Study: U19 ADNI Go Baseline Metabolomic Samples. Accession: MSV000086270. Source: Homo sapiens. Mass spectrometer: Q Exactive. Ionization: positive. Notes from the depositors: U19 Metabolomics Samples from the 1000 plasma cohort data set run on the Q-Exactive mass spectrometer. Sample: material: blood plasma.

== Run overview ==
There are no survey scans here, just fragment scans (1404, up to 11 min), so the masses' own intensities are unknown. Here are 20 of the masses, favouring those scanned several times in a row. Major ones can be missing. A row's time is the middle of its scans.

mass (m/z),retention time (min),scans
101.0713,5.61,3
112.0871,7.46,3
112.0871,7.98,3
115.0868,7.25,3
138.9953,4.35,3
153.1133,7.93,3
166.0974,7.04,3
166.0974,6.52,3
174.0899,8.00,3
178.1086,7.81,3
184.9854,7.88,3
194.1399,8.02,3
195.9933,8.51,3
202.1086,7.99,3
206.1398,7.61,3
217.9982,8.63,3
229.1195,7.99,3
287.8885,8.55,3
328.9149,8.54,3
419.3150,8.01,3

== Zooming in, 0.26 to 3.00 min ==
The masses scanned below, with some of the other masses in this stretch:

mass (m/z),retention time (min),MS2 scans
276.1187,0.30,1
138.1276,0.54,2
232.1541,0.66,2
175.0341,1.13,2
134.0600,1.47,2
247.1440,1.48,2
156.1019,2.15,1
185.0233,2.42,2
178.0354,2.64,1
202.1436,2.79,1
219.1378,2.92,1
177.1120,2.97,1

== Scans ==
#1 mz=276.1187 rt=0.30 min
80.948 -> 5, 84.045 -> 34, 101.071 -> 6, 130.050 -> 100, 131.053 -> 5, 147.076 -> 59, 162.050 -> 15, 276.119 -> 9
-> [M+H]+, C10H17N3O6, N=C(O)CCC(N=C(O)CCC(N)C(=O)O)C(=O)O, gamma-Glutamylglutamine [level 2] Ambiguous: Glu-Gln (NC(=O)CCC(NC(=O)C(N)CCC(=O)O)C(=O)O) fits too.
Peak assignments: 276.119 C10H18N3O6+ precursor; 147.076 C5H11N2O3+; 130.050 C5H8NO3+; 101.071 C4H9N2O+; 84.045 C4H6NO+

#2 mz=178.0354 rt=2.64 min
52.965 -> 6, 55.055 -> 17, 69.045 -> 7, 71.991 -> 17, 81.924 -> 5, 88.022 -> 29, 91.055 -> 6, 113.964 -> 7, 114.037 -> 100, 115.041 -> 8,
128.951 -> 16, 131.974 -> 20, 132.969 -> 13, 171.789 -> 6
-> The ion is C6H12NOS2+. Possibly formed in the source.
Peak assignments: 114.037 C5H8NS+ (CH4OS lost); 88.022 C3H6NS+ (C3H6OS lost); 71.991 C2H2NS+; 55.055 C4H7+

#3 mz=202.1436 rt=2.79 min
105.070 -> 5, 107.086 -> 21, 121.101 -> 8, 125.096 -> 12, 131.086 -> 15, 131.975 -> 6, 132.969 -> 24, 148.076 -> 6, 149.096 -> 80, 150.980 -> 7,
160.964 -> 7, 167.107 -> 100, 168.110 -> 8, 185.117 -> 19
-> Ion C10H20NO3+, likely [M+NH4]+ of C10H16O3; structure open. Class: Lactones.
Peak assignments: 185.117 C10H17O3+ (NH3 lost); 167.107 C10H15O2+ (H2O + NH3 lost); 149.096 C10H13O+ (2 H2O + NH3 lost); 131.086 C10H11+; 125.096 C8H13O+ (C2H7NO2 lost); 121.101 C9H13+; 107.086 C8H11+; 105.070 C8H9+
Ranked candidates for C10H16O3 [M+NH4]+: CC(=O)CCCCC1CCC(=O)O1 (in silico) (17%); CC(=O)CCC1CC(=O)OC1(C)C (3%); 6,6-dimethyl-5-(2-oxopropyl)oxan-2-one, CC(=O)CC1CCC(=O)OC1(C)C (3%); not listed (77%)

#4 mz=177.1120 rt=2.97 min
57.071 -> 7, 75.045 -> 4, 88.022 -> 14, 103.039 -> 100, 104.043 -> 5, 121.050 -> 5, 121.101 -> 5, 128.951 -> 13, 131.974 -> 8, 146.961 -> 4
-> Ion C8H17O4+, likely [M+H]+ of C8H16O4; structure open.
Peak assignments: 121.050 C4H9O4+ (C4H8 lost); 103.039 C4H7O3+ (C4H10O lost); 75.045 C3H7O2+; 57.071 C4H9+
Ranked candidates for C8H16O4 [M+H]+: (2-butoxyethoxy)acetic acid, CCCCOCCOCC(=O)O (11%); butyl 2-(2-hydroxyethoxy)acetate, CCCCOC(=O)COCCO (10%); not listed (79%)

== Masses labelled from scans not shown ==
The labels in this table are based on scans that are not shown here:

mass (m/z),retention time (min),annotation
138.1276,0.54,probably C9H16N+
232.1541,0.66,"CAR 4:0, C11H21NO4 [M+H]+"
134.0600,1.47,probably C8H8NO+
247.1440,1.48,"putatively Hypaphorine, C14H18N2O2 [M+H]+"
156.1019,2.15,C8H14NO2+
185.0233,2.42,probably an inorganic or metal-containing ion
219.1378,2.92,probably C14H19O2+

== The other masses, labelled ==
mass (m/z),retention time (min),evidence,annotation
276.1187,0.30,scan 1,"putatively gamma-Glutamylglutamine or an isomer, C10H17N3O6 [M+H]+"
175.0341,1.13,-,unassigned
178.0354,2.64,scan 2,probably C6H12NOS2+
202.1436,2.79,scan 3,probably C10H16O3 [M+NH4]+
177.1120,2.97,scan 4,probably C8H16O4 [M+H]+